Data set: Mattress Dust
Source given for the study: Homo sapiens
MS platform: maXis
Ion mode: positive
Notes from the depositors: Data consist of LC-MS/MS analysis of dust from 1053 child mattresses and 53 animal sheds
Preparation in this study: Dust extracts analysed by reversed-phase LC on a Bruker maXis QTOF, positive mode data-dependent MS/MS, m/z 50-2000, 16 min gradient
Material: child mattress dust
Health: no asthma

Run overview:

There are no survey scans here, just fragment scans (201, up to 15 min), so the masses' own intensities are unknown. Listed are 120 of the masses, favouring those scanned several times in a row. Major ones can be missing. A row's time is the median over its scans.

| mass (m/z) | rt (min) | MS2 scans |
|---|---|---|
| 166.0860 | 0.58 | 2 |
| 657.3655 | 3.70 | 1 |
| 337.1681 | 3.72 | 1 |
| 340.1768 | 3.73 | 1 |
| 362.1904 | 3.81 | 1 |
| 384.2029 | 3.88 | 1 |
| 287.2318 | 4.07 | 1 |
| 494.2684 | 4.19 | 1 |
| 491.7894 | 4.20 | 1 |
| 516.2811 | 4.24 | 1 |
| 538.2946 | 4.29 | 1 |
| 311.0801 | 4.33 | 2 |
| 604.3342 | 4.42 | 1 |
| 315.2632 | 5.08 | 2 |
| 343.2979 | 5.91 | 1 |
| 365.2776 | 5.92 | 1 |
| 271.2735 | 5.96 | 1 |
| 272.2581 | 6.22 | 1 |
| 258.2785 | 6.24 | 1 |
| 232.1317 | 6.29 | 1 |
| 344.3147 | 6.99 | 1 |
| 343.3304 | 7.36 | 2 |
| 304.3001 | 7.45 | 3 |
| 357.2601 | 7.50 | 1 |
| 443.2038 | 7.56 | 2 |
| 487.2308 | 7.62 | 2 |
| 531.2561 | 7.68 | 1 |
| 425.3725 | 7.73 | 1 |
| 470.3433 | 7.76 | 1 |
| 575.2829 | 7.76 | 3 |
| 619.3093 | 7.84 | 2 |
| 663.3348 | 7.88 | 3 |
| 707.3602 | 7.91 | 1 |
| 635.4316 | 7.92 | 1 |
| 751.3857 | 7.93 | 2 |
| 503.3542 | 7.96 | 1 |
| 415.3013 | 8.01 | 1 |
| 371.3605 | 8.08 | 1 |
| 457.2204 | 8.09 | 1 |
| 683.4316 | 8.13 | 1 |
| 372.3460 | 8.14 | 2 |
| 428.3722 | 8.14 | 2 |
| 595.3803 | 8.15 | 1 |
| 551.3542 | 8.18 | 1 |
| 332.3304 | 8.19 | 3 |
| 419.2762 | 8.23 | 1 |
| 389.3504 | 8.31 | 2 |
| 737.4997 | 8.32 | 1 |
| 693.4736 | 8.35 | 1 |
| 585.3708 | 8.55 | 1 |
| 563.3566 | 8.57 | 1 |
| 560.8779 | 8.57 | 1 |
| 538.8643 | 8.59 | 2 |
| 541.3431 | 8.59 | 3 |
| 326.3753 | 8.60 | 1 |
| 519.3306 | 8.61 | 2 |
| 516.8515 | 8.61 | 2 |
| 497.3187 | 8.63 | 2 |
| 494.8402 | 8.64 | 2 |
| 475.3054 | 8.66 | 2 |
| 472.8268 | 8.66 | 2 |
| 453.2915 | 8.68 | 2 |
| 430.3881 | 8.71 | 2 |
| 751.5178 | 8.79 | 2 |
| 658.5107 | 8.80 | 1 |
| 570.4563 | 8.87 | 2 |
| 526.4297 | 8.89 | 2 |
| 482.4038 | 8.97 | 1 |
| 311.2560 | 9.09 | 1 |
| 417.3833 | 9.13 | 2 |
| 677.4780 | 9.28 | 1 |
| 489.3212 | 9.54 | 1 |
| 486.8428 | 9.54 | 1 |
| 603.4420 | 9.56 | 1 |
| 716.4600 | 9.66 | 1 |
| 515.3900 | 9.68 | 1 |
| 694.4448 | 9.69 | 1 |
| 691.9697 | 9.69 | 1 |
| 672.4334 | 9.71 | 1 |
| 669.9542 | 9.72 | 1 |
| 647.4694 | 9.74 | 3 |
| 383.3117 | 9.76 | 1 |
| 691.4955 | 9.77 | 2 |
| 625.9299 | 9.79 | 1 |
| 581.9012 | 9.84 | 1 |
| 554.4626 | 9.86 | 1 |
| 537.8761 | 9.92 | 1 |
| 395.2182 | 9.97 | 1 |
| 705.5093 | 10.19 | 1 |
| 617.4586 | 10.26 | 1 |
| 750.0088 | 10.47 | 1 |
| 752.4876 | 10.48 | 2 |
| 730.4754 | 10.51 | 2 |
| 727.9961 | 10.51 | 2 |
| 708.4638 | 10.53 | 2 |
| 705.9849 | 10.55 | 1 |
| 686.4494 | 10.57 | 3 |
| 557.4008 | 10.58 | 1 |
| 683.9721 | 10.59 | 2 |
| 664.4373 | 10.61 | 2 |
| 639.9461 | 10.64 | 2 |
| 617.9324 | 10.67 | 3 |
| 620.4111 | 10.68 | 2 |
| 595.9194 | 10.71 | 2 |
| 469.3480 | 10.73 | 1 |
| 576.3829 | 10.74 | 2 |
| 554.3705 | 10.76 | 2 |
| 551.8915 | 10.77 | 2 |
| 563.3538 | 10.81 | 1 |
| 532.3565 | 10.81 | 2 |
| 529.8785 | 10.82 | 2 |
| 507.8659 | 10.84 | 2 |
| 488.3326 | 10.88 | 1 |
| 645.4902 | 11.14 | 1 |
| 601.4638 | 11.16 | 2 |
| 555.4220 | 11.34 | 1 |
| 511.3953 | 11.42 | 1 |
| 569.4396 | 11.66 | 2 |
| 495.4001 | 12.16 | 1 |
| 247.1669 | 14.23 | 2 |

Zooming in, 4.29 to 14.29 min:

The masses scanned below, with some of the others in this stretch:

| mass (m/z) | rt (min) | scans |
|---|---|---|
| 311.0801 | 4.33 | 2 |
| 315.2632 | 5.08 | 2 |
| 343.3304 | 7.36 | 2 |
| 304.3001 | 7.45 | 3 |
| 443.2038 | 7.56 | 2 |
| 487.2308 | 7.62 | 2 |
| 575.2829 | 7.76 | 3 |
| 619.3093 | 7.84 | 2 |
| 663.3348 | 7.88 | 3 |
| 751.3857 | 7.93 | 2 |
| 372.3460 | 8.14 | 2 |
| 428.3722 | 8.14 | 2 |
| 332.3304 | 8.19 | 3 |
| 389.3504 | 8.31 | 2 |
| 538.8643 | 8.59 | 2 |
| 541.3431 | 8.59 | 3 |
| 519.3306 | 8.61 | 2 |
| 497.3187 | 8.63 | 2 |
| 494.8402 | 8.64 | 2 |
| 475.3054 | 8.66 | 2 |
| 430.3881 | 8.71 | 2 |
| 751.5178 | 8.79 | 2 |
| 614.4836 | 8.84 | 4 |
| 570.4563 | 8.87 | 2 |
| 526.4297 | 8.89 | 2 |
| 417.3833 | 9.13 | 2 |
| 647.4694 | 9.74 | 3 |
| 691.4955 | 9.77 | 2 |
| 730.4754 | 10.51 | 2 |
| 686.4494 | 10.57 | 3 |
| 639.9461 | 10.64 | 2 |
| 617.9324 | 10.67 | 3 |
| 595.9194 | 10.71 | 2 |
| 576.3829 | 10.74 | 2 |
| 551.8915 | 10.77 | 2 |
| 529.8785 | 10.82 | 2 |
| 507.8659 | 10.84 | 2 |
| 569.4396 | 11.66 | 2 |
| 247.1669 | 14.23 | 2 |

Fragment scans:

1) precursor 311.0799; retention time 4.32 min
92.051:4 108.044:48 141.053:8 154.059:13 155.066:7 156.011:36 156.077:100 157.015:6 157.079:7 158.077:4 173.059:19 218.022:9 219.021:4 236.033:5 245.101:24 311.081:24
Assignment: Peaks explained: 245.101 C12H13N4O2+, 218.022 C6H8N3O4S+, 156.077 C6H10N3O2+, 156.011 C6H6NO2S+, 155.066 C7H11N2S+, 108.044 C6H6NO+. [M+H]+ of C12H14N4O4S, probably Sulfadimethoxine, COc1cc(NS(=O)(=O)c2ccc(N)cc2)nc(OC)n1. Class: Benzene and substituted derivatives.
Candidates for C12H14N4O4S [M+H]+, with the chance of each:
  78% Sulfadimethoxine, COc1cc(NS(=O)(=O)c2ccc(N)cc2)nc(OC)n1
  9% sulphamoprine, COc1cc(OC)nc(NS(=O)(=O)c2ccc(N)cc2)n1
  5% Sulfadoxine, COc1ncnc(NS(=O)(=O)c2ccc(N)cc2)c1OC
  8% not listed

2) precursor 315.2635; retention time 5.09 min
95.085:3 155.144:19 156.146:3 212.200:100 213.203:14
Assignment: Fragments: 212.200 C13H26NO+, 155.144 C10H19O+. Tentatively 2-[3-(decanoylamino)propyl-dimethylazaniumyl]acetate, CCCCCCCCCC(=O)NCCC[N+](C)(C)CC(=O)[O-] (C17H34N2O3, [M+H]+).
Candidates for C17H34N2O3 [M+H]+, with the chance of each:
  54% 2-[3-(decanoylamino)propyl-dimethylazaniumyl]acetate, CCCCCCCCCC(=O)NCCC[N+](C)(C)CC(=O)[O-]
  46% not listed

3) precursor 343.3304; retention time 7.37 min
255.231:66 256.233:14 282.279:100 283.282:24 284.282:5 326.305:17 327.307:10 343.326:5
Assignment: Neutral losses: NH3 to 326.305. Assigned product ions: 282.279 C18H36NO+, 255.231 C16H31O2+. Likely formula C20H42N2O2 ([M+H]+, ion C20H43N2O2+).

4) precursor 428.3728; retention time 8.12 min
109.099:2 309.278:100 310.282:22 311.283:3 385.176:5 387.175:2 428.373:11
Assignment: [M]+ of C25H50NO4; a weak lead is CCCCCCCCC=CCCCCCCCC(=O)OCC[N+](C)(CCO)CCO or something close to it.

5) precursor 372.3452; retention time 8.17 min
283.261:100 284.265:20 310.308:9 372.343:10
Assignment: Peaks explained: 310.308 C20H40NO+, 283.261 C18H35O2+. Composition C22H46NO3+; not identified further.

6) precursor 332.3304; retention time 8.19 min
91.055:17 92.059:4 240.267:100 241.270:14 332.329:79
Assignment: Assigned ions: 240.267 C16H34N+, 91.055 C7H7+. [M]+ of C23H42N: Benzyl-dimethyl-tetradecylammonium, CCCCCCCCCCCCCC[N+](C)(C)Cc1ccccc1, or an isomer much like it. Class: Benzene and substituted derivatives.

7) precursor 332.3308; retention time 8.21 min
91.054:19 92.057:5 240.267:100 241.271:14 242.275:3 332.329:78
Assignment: Peaks explained: 240.267 C16H34N+, 91.054 C7H7+. [M]+ of C23H42N: Benzyl-dimethyl-tetradecylammonium, CCCCCCCCCCCCCC[N+](C)(C)Cc1ccccc1, or an isomer much like it. Class: Benzene and substituted derivatives.

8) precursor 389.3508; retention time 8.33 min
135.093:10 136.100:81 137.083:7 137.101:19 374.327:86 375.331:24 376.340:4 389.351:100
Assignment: Formula candidates: C25H45N2O+, score 0.38. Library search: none.

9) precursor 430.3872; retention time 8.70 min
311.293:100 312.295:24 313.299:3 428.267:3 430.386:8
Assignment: [M]+ of C25H52NO4; a weak lead is bis(2-hydroxyethyl)-methyl-(2-octadecanoyloxyethyl)azanium, CCCCCCCCCCCCCCCCCC(=O)OCC[N+](C)(CCO)CCO or something close to it.

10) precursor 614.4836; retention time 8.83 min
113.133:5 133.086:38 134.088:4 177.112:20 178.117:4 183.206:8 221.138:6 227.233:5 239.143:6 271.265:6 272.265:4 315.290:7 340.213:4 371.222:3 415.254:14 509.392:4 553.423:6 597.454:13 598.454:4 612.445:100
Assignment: Neutral losses: NH3 to 597.454. Peaks explained: 597.454 C31H65O10+, 415.254 C18H39O10+, 133.086 C6H13O3+. Likely formula C31H64O10 ([M+NH4]+, ion C31H68NO10+).

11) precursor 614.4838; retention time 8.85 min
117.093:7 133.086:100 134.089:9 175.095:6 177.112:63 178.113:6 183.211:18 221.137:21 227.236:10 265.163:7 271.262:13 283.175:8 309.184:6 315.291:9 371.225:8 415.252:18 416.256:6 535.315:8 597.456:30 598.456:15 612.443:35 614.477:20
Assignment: Neutral losses: NH3 to 597.456. Fragments: 597.456 C31H65O10+, 133.086 C6H13O3+. [M+NH4]+ of C31H64O10; a weak lead is CCCCCCCCCCCCCOCCOCCOCCOCCOCCOCCOCCOCCOCCO or something close to it. Class: Organooxygen compounds.
Candidates for C31H64O10 [M+NH4]+, with the chance of each:
  37% CCCCCCCCCCCCCOCCOCCOCCOCCOCCOCCOCCOCCOCCO
  6% CC(C)CCCCCCCCCCOCCOCCOCCOCCOCCOCCOCCOCCOCCO
  4% CCCCCCCCCCC(C)COCCOCCOCCOCCOCCOCCOCCOCCOCCO
  53% not listed

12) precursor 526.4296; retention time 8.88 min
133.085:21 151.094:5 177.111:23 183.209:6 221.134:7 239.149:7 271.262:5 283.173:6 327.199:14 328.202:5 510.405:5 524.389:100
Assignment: Fragments: 510.405 C26H56NO8+, 327.199 C14H31O8+, 283.173 C12H27O7+, 271.262 C17H35O2+, 239.149 C10H23O6+, 183.209 C13H27+. Likely formula C27H56O8 ([M+NH4]+, ion C27H60NO8+).

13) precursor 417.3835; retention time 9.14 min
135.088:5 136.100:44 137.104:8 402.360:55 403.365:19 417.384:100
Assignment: Composition C27H49N2O+; not identified further. Class: Benzene and substituted derivatives.

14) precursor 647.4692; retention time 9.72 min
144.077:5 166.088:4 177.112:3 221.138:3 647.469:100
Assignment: Likely formula C33H68O10 ([M+Na]+, ion C33H68NaO10+). Class: Organooxygen compounds. Another ion of the same compound would help confirm this.

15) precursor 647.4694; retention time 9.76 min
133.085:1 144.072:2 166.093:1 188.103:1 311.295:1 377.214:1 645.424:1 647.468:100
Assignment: Likely formula C33H68O10 ([M+Na]+, ion C33H68NaO10+). Class: Organooxygen compounds. Another ion of the same compound would help confirm this.

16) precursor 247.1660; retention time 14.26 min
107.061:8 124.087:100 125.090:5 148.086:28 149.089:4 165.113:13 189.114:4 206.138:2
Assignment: Fragment formulas: 165.113 C8H13N4+, 148.086 C8H10N3+, 124.087 C6H10N3+, 107.061 C6H7N2+. Ion formula probably C12H19N6+.

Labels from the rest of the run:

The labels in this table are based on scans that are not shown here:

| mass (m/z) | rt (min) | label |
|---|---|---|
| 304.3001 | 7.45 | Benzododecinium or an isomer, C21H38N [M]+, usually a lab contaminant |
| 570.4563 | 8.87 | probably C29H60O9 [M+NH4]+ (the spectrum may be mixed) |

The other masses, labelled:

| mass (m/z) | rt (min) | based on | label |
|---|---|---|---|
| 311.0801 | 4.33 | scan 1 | likely Sulfadimethoxine, C12H14N4O4S [M+H]+, often an added standard |
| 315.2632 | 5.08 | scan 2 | tentatively 2-[3-(decanoylamino)propyl-dimethylazaniumyl]acetate, C17H34N2O3 [M+H]+, usually a lab contaminant |
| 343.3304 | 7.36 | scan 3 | probably C20H42N2O2 [M+H]+ |
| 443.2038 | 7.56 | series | probably a PEG-type polymer or detergent, one of a series with steps of C2H4O |
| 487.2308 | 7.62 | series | probably a PEG-type polymer or detergent, one of a series with steps of C2H4O |
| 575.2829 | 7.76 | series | probably a PEG-type polymer or detergent, one of a series with steps of C2H4O |
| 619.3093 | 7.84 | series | probably a PEG-type polymer or detergent, one of a series with steps of C2H4O |
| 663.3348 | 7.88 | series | probably a PEG-type polymer or detergent, one of a series with steps of C2H4O |
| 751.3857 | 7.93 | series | probably a PEG-type polymer or detergent, one of a series with steps of C2H4O |
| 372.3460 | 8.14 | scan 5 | C22H46NO3+ |
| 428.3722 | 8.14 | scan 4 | tentatively CCCCCCCCC=CCCCCCCCC(=O)OCC[N+](C)(CCO)CCO or an isomer, C25H50NO4 [M]+, usually a lab contaminant |
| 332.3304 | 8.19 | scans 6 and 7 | Benzyl-dimethyl-tetradecylammonium or an isomer, C23H42N [M]+, usually a lab contaminant |
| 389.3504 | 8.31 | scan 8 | unknown |
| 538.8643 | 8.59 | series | probably a PEG-type polymer or detergent, one of a series with steps of C2H4O |
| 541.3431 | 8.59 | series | probably a PEG-type polymer or detergent, one of a series with steps of C2H4O |
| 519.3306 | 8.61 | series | probably a PEG-type polymer or detergent, one of a series with steps of C2H4O |
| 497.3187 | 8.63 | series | probably a PEG-type polymer or detergent, one of a series with steps of C2H4O |
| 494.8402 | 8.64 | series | probably a PEG-type polymer or detergent, one of a series with steps of C2H4O |
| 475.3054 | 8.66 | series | probably a PEG-type polymer or detergent, one of a series with steps of C2H4O |
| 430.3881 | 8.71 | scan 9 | tentatively bis(2-hydroxyethyl)-methyl-(2-octadecanoyloxyethyl)azanium or an isomer, C25H52NO4 [M]+, usually a lab contaminant |
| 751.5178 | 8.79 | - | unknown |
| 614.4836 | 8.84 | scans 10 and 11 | tentatively CCCCCCCCCCCCCOCCOCCOCCOCCOCCOCCOCCOCCOCCO or an isomer, C31H64O10 [M+NH4]+, usually a lab contaminant |
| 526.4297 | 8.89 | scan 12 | probably C27H56O8 [M+NH4]+ |
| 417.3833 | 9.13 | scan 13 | C27H49N2O+ |
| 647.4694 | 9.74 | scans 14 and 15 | probably C33H68O10 [M+Na]+ |
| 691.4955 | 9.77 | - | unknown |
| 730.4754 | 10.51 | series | probably a PEG-type polymer or detergent, one of a series with steps of C2H4O |
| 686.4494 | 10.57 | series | probably a PEG-type polymer or detergent, one of a series with steps of C2H4O |
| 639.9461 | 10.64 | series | probably a PEG-type polymer or detergent, one of a series with steps of C2H4O |
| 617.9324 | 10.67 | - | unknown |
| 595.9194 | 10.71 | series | probably a PEG-type polymer or detergent, one of a series with steps of C2H4O |
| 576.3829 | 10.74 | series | probably a PEG-type polymer or detergent, one of a series with steps of C2H4O |
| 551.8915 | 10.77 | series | probably a PEG-type polymer or detergent, one of a series with steps of C2H4O |
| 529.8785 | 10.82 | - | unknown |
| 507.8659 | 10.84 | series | probably a PEG-type polymer or detergent, one of a series with steps of C2H4O |
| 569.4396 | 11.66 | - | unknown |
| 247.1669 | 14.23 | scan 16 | tentatively C12H19N6+ |